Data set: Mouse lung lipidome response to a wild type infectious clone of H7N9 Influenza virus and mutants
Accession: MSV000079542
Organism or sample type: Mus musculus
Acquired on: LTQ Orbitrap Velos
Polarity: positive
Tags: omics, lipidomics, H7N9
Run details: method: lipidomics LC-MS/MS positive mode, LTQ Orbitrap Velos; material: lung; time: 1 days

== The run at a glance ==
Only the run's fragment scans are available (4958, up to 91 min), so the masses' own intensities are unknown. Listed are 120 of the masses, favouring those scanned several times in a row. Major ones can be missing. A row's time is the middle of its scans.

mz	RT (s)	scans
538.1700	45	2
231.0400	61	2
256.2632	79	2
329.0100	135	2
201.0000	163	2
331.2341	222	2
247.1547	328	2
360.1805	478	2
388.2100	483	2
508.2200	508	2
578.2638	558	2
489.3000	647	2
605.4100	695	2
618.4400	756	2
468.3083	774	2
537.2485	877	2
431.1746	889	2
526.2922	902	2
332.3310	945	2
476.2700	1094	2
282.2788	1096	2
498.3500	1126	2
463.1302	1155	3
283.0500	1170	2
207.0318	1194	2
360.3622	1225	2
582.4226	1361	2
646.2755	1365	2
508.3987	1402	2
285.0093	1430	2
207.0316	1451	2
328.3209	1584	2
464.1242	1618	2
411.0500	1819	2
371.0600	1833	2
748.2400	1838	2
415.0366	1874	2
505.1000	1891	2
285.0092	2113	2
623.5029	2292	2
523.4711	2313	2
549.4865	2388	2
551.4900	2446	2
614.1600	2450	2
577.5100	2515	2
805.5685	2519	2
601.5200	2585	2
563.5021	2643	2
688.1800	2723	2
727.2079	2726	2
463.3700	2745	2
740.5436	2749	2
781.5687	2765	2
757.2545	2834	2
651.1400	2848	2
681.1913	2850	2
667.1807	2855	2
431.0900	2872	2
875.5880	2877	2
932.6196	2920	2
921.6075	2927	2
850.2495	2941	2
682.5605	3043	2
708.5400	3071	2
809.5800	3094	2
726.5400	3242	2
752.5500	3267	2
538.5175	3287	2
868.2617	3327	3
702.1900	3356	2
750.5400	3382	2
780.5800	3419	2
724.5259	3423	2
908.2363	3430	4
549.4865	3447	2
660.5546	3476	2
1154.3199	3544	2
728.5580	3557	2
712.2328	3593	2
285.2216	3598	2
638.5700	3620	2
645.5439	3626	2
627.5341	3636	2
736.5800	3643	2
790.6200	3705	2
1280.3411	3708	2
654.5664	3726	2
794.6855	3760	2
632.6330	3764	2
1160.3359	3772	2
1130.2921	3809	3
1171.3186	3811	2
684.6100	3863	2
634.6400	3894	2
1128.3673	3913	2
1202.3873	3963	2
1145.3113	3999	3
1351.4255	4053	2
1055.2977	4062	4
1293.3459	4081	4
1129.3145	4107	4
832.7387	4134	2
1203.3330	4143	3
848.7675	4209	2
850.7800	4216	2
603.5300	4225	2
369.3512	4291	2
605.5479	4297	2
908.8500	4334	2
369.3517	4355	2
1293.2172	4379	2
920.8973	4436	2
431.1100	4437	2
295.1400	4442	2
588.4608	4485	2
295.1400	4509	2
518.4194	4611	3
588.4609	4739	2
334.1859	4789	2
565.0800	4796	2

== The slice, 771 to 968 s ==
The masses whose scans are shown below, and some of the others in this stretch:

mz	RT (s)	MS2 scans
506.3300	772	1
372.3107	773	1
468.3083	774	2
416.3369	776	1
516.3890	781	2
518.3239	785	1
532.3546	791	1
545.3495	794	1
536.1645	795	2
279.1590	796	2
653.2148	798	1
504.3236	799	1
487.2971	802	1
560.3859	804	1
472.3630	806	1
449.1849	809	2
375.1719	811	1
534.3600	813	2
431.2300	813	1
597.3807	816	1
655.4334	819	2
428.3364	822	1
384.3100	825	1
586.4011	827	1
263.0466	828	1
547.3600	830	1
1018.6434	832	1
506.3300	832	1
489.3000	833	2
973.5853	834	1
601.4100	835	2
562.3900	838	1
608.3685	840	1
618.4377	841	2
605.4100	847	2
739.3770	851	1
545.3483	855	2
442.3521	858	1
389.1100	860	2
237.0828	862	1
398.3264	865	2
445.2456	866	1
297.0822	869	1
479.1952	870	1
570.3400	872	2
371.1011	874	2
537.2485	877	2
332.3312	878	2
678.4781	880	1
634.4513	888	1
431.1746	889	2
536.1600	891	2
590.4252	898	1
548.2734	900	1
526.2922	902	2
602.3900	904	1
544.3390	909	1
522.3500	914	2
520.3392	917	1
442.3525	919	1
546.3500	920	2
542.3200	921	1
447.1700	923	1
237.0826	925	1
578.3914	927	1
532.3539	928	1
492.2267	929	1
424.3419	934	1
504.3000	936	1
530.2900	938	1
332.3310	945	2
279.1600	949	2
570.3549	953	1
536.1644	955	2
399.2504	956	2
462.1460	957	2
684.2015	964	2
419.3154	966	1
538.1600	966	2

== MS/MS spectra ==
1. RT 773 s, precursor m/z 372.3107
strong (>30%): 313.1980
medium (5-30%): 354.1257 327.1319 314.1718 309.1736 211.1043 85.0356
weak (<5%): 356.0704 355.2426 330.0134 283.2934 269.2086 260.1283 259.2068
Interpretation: Ion formula probably C21H42NO4+. Much of the strong signal is not assigned to this ion.

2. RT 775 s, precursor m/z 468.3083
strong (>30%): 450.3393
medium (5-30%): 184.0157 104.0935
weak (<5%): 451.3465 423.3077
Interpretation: Ion formula probably C22H47NO7P+. A better scan would help confirm this. Much of the strong signal is not assigned to this ion.

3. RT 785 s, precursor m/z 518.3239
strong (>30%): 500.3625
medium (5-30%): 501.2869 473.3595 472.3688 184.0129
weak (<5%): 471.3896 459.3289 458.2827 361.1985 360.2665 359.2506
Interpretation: Ion formula C26H49NO7P+; adduct and structure open. A better scan would help confirm this. Much of the strong signal is not assigned to this ion.

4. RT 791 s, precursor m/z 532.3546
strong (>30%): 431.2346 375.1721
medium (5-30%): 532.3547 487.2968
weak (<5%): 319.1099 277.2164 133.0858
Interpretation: Mass differences fit C2H7N to 487.2968. Formula candidates: C31H51NO4P+, score 0.29. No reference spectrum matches.

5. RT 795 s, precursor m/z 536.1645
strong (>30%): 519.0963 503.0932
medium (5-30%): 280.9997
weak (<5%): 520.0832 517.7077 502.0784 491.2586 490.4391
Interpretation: Likely siloxane background ion. A better scan would help confirm this.

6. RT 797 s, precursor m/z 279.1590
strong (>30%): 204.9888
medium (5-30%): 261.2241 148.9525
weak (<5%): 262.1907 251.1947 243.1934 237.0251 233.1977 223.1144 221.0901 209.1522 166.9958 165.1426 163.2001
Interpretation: Ion formula C16H23O4+; adduct and structure open. A better scan would help confirm this. Much of the strong signal is not assigned to this ion.

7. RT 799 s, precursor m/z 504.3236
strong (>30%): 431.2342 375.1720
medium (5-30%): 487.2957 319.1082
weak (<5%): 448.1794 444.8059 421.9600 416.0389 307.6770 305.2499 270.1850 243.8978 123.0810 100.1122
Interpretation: Ion formula probably C29H47NO4P+.
Peak assignments: 487.2957 C29H44O4P+ (loss of NH3) | 431.2342 C25H36O4P+ (loss of C4H11N) | 375.1720 C21H28O4P+ | 319.1082 C17H20O4P+
Structure candidates for C29H43O4P [M+NH4]+, most likely first: CC(C)(C)c1cc2c(c(C(C)(C)C)c1)OP(=O)(O)Oc1c(cc(C(C)(C)C)cc1C(C)(C)C)C2 (0.29) | something else (0.71)

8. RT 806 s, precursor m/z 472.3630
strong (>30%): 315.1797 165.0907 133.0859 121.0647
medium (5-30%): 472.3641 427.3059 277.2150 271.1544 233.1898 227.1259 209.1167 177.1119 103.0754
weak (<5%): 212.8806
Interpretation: C26H50NO6+; most likely C26H46O6 as [M+NH4]+. No structure assigned.
Peak assignments: 472.3641 C26H50NO6+ (precursor) | 427.3059 C24H43O6+ (loss of C2H7N) | 315.1797 C16H27O6+ | 271.1544 C14H23O5+ | 233.1898 C16H25O+ | 209.1167 C12H17O3+ | 165.0907 C10H13O2+ | 121.0647 C8H9O+ | 103.0754 C5H11O2+
Structure candidates for C26H46O6 [M+NH4]+, most likely first: CCOCCOCCOCCOCCOCCOc1ccc(C(C)(C)CC(C)(C)C)cc1 (0.12) | CCCCCCCC(C)(C)c1ccc(OCCOCCOCCOCCOCCO)cc1 (in silico) (0.03) | something else (0.85)

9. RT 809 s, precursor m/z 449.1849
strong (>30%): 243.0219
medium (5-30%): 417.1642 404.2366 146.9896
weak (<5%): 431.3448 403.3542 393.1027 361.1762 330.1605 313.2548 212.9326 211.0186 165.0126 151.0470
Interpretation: Formula candidates: C21H29N4O5S+, score 0.10. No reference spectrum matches.

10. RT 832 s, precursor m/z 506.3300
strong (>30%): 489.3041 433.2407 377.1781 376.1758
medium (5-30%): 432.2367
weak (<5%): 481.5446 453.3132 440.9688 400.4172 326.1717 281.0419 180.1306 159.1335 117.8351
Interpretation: Mass differences fit NH3 to 489.3041. No confident formula. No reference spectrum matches.

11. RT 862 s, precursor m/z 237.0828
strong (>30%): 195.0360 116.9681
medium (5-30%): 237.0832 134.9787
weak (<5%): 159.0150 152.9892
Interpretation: Likely inorganic or metal-containing ion.

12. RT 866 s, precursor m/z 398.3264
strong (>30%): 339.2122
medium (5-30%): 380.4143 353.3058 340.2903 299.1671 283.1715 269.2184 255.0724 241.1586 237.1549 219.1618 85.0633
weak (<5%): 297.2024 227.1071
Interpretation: Ion formula C23H44NO4+; adduct and structure open. A better scan would help confirm this. Much of the strong signal is not assigned to this ion.

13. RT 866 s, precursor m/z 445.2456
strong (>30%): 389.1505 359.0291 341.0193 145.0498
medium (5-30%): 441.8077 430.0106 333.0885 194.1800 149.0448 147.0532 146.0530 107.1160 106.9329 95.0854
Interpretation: Likely siloxane background ion. A better scan would help confirm this.

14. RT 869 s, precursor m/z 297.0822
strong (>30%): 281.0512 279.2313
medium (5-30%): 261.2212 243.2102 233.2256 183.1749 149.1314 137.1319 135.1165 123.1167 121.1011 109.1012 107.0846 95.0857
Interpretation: Likely siloxane background ion. A better scan would help confirm this.

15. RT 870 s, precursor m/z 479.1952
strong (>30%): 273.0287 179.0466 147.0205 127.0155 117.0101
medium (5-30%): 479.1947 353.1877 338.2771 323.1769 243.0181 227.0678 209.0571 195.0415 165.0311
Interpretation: C21H37O8P2+; most likely C21H36O8P2 as [M+H]+. No structure assigned.
Peak assignments: 479.1947 C21H37O8P2+ (precursor) | 353.1877 C19H30O4P+ | 323.1769 C18H28O3P+ | 273.0287 C7H15O7P2+ | 243.0181 C6H13O6P2+ | 209.0571 C7H14O5P+ | 195.0415 C6H12O5P+ | 179.0466 C6H12O4P+ | 165.0311 C5H10O4P+ | 147.0205 C5H8O3P+ | 127.0155 C2H8O4P+
Structure candidates for C21H36O8P2 [M+H]+, most likely first: COP(=O)(OC)OCC1(CO)COP(Oc2ccc(C(C)(C)C)cc2C(C)(C)C)OC1 (in silico) (0.13) | something else (0.87)

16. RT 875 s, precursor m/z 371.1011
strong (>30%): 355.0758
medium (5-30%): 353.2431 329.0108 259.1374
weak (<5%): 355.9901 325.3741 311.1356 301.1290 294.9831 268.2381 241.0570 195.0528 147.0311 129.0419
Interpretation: Likely siloxane background ion. A better scan would help confirm this.

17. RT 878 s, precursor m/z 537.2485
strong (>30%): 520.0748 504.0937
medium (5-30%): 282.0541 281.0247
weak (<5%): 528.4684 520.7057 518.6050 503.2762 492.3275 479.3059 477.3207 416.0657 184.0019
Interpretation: Likely siloxane background ion. A better scan would help confirm this.

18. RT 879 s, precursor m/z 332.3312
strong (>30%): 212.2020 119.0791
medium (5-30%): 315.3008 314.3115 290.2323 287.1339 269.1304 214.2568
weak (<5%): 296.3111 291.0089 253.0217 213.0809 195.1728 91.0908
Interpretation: Ion formula C23H42N+; adduct and structure open. A better scan would help confirm this. Much of the strong signal is not assigned to this ion.

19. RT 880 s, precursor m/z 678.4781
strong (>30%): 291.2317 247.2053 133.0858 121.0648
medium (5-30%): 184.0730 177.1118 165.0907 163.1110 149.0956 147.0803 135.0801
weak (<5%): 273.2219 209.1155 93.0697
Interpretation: Tentatively CCCCCCCCCc1ccc(OCCOCCOCCOCCOCCOCCOCCOCCOCCOCCO)cc1 or a related isomer (C35H64O11, [M+NH4]+).
Peak assignments: 291.2317 C19H31O2+ | 247.2053 C17H27O+ | 177.1118 C8H17O4+ | 165.0907 C10H13O2+ | 163.1110 C11H15O+ | 149.0956 C10H13O+ | 147.0803 C10H11O+ | 135.0801 C9H11O+ | 133.0858 C6H13O3+ | 121.0648 C8H9O+
Structure candidates for C35H64O11 [M+NH4]+, most likely first: CCCCCCCCCc1ccc(OCCOCCOCCOCCOCCOCCOCCOCCOCCOCCO)cc1 (0.17) | CC(C)CC(C)CC(C)c1ccc(OCCOCCOCCOCCOCCOCCOCCOCCOCCOCCO)cc1 (0.06) | CCC(C)CCC(CC)c1ccc(OCCOCCOCCOCCOCCOCCOCCOCCOCCOCCO)cc1 (0.06) | CCCCCCC(C)(C)c1ccc(OCCOCCOCCOCCOCCOCCOCCOCCOCCOCCO)cc1 (0.04) | CC(C)CCCCCCc1ccc(OCCOCCOCCOCCOCCOCCOCCOCCOCCOCCO)cc1 (0.03) | something else (0.64)

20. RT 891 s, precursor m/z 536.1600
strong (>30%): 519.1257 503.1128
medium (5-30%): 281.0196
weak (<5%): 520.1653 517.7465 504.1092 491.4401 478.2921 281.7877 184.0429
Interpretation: Likely siloxane background ion. A better scan would help confirm this.

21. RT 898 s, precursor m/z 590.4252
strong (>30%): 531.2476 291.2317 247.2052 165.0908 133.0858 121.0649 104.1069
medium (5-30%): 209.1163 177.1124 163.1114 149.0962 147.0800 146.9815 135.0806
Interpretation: Ion formula C31H60NO9+; adduct and structure open. Class: Phenol ethers.
Peak assignments: 291.2317 C19H31O2+ | 247.2052 C17H27O+ | 209.1163 C12H17O3+ | 165.0908 C10H13O2+ | 163.1114 C11H15O+ | 149.0962 C10H13O+ | 147.0800 C10H11O+ | 135.0806 C9H11O+ | 121.0649 C8H9O+

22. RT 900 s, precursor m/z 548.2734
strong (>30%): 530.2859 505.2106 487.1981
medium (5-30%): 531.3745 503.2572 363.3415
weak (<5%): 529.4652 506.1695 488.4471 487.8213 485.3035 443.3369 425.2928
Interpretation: Ion formula C27H44NNaO7P+; adduct and structure open. A better scan would help confirm this. Much of the strong signal is not assigned to this ion.

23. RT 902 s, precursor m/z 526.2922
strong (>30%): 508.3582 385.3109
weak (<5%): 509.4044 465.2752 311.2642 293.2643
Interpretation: Ion formula C27H45NO7P+; adduct and structure open. A better scan would help confirm this. Much of the strong signal is not assigned to this ion.

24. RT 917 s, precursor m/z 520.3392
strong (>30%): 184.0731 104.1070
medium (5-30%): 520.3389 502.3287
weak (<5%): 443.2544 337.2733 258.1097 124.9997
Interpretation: Level 3: LPC 18:2 | C26H50NO7P | [M+H]+.
Peak assignments: 520.3389 C26H51NO7P+ (precursor) | 502.3287 C26H49NO6P+ (loss of H2O) | 184.0731 C5H15NO4P+ | 104.1070 C5H14NO+

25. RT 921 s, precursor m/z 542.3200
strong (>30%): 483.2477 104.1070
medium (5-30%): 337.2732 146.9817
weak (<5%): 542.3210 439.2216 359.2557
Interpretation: Appears at about the same time as scan 24, and together they fit one molecule, C26H50NO7P, as [M+H]+ there and [M+Na]+ here. The ion is then C26H50NNaO7P+.
Peak assignments: 542.3210 C26H50NNaO7P+ (precursor) | 483.2477 C23H41NaO7P+ (loss of C3H9N) | 337.2732 C21H37O3+ | 146.9817 C2H5NaO4P+ | 104.1070 C5H14NO+

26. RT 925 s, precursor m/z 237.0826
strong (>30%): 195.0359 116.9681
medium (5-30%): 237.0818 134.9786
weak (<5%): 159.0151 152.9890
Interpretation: Likely inorganic or metal-containing ion.

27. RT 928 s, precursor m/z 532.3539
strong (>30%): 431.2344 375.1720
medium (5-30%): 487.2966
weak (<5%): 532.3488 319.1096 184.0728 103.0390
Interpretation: Mass differences fit C2H7N to 487.2966. Formula candidates: C31H51NO4P+, score 0.41. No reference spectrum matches.

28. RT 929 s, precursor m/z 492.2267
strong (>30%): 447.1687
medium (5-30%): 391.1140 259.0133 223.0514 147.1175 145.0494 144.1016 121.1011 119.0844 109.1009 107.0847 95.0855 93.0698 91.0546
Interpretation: Mass differences fit C2H7N to 447.1687. Small ions: 147.1175 C11H15+, 121.1011 C9H13+, 109.1009 C8H13+, 95.0855 C7H11+, 93.0698 C7H9+, 91.0546 C7H7+. No confident formula. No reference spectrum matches.

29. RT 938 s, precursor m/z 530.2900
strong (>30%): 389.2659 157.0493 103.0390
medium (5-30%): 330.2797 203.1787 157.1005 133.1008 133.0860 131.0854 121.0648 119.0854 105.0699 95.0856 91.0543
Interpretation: Small ions: 157.1005 C12H13+, 133.1008 C10H13+, 133.0860 C6H13O3+, 131.0854 C10H11+, 121.0648 C8H9O+, 119.0854 C9H11+, 105.0699 C8H9+, 103.0390 C4H7O3+, 95.0856 C7H11+, 91.0543 C7H7+. Often a marker: 133.0860 (polyethylene glycol unit), 91.0543 (benzyl or tropylium); isomers are possible. Formula candidates: C24H45NNaO10+, score 0.08. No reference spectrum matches.

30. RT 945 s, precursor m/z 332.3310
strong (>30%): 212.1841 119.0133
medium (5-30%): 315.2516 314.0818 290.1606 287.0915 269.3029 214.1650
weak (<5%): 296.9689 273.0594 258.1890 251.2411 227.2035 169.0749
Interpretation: Ion formula C23H42N+; adduct and structure open. A better scan would help confirm this. Much of the strong signal is not assigned to this ion.

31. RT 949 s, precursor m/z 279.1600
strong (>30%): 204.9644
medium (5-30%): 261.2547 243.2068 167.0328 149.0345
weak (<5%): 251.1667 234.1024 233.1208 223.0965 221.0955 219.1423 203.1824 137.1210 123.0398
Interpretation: Ion formula C16H23O4+; adduct and structure open. A better scan would help confirm this. Much of the strong signal is not assigned to this ion.

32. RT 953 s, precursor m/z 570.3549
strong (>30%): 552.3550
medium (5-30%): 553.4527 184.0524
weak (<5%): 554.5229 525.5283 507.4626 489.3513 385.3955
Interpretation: Ion formula C30H53NO7P+; adduct and structure open. A better scan would help confirm this. Much of the strong signal is not assigned to this ion.

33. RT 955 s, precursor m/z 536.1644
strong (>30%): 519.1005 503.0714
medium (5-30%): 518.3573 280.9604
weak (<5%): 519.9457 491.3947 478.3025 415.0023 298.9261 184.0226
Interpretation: Likely siloxane background ion. A better scan would help confirm this.

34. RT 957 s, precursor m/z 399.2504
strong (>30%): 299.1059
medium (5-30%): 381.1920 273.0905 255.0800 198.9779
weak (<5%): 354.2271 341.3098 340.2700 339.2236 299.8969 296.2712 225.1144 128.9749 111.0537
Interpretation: Ion formula C18H40O7P+; adduct and structure open. A better scan would help confirm this. Much of the strong signal is not assigned to this ion.

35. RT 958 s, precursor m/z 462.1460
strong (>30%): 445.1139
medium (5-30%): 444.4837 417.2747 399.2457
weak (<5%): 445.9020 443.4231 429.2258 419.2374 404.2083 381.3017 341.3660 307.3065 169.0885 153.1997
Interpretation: Likely siloxane background ion. A better scan would help confirm this.

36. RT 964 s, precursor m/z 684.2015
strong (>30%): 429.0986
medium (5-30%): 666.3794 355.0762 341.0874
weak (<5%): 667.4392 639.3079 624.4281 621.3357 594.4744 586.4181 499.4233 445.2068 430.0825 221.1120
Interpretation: Likely siloxane background ion. A better scan would help confirm this.

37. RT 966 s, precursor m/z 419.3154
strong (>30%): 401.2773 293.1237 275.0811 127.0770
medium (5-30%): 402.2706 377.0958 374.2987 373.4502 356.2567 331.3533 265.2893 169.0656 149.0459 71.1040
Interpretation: Ion formula probably C26H43O4+. A better scan would help confirm this. Much of the strong signal is not assigned to this ion.

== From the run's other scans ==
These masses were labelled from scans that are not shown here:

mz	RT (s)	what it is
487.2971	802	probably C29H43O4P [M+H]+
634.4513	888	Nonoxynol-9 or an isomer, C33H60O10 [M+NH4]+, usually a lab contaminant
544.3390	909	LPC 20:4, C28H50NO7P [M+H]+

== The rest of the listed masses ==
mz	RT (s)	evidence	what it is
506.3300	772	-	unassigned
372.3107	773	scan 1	tentatively C21H42NO4+ (the spectrum may be mixed)
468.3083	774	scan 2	tentatively C22H47NO7P+ (the spectrum may be mixed)
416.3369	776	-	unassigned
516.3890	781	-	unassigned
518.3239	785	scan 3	probably C26H49NO7P+ (the spectrum may be mixed)
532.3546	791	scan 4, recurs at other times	unassigned (perhaps background, or a peak's tail)
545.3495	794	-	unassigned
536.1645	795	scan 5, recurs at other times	probably a siloxane background ion (perhaps background, or a peak's tail)
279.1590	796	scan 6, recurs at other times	probably C16H23O4+ (the spectrum may be mixed) (perhaps background, or a peak's tail)
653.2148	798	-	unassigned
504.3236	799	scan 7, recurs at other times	tentatively C29H47NO4P+ (perhaps background, or a peak's tail)
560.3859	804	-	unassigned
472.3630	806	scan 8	probably C26H46O6 [M+NH4]+
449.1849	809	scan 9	unassigned
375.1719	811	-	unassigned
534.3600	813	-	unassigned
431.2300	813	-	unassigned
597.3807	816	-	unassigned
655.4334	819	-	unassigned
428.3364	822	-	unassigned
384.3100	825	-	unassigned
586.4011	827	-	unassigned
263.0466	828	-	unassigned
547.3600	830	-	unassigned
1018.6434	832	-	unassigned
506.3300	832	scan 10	unassigned
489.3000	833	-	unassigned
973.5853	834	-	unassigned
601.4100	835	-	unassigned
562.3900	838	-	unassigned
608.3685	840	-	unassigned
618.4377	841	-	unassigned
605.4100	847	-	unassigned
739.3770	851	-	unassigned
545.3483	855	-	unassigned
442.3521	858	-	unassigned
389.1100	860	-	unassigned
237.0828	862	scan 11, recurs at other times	probably an inorganic or metal-containing ion (perhaps background, or a peak's tail)
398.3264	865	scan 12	probably C23H44NO4+ (the spectrum may be mixed)
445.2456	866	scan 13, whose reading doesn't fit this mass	unassigned
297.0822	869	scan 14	probably a siloxane background ion
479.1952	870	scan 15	probably C21H36O8P2 [M+H]+
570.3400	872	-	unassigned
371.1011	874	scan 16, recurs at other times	probably a siloxane background ion (perhaps background, or a peak's tail)
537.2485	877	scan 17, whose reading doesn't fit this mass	unassigned
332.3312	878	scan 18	probably C23H42N+ (the spectrum may be mixed)
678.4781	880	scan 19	tentatively CCCCCCCCCc1ccc(OCCOCCOCCOCCOCCOCCOCCOCCOCCOCCO)cc1 or an isomer, C35H64O11 [M+NH4]+, usually a lab contaminant
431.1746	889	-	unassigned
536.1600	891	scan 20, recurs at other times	probably a siloxane background ion (perhaps background, or a peak's tail)
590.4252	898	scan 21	C31H60NO9+
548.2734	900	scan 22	probably C27H44NNaO7P+ (the spectrum may be mixed)
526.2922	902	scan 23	probably C27H45NO7P+ (the spectrum may be mixed)
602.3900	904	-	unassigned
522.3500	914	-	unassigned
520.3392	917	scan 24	LPC 18:2, C26H50NO7P [M+H]+
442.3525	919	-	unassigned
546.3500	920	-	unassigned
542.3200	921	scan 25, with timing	probably [M+Na]+ of the molecule that gives 520.3392 (LPC 18:2)
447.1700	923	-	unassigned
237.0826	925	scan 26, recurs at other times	probably an inorganic or metal-containing ion (perhaps background, or a peak's tail)
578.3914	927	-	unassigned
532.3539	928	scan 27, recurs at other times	unassigned (perhaps background, or a peak's tail)
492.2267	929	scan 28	unassigned
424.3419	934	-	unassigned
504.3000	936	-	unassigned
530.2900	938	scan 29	unassigned
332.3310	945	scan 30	probably C23H42N+ (the spectrum may be mixed)
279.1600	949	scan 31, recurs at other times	probably C16H23O4+ (the spectrum may be mixed) (perhaps background, or a peak's tail)
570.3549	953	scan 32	probably C30H53NO7P+ (the spectrum may be mixed)
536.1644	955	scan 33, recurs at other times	probably a siloxane background ion (perhaps background, or a peak's tail)
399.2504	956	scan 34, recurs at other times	probably C18H40O7P+ (the spectrum may be mixed) (perhaps background, or a peak's tail)
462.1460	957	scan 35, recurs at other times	probably a siloxane background ion (perhaps background, or a peak's tail)
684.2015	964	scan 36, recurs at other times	probably a siloxane background ion (perhaps background, or a peak's tail)
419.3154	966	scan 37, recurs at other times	tentatively C26H43O4+ (the spectrum may be mixed) (perhaps background, or a peak's tail)
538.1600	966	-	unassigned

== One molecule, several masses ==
- At 917 s, 2 masses probably come from one molecule, LPC 18:2 (C26H50NO7P): 520.3392 [M+H]+ and 542.3200 [M+Na]+.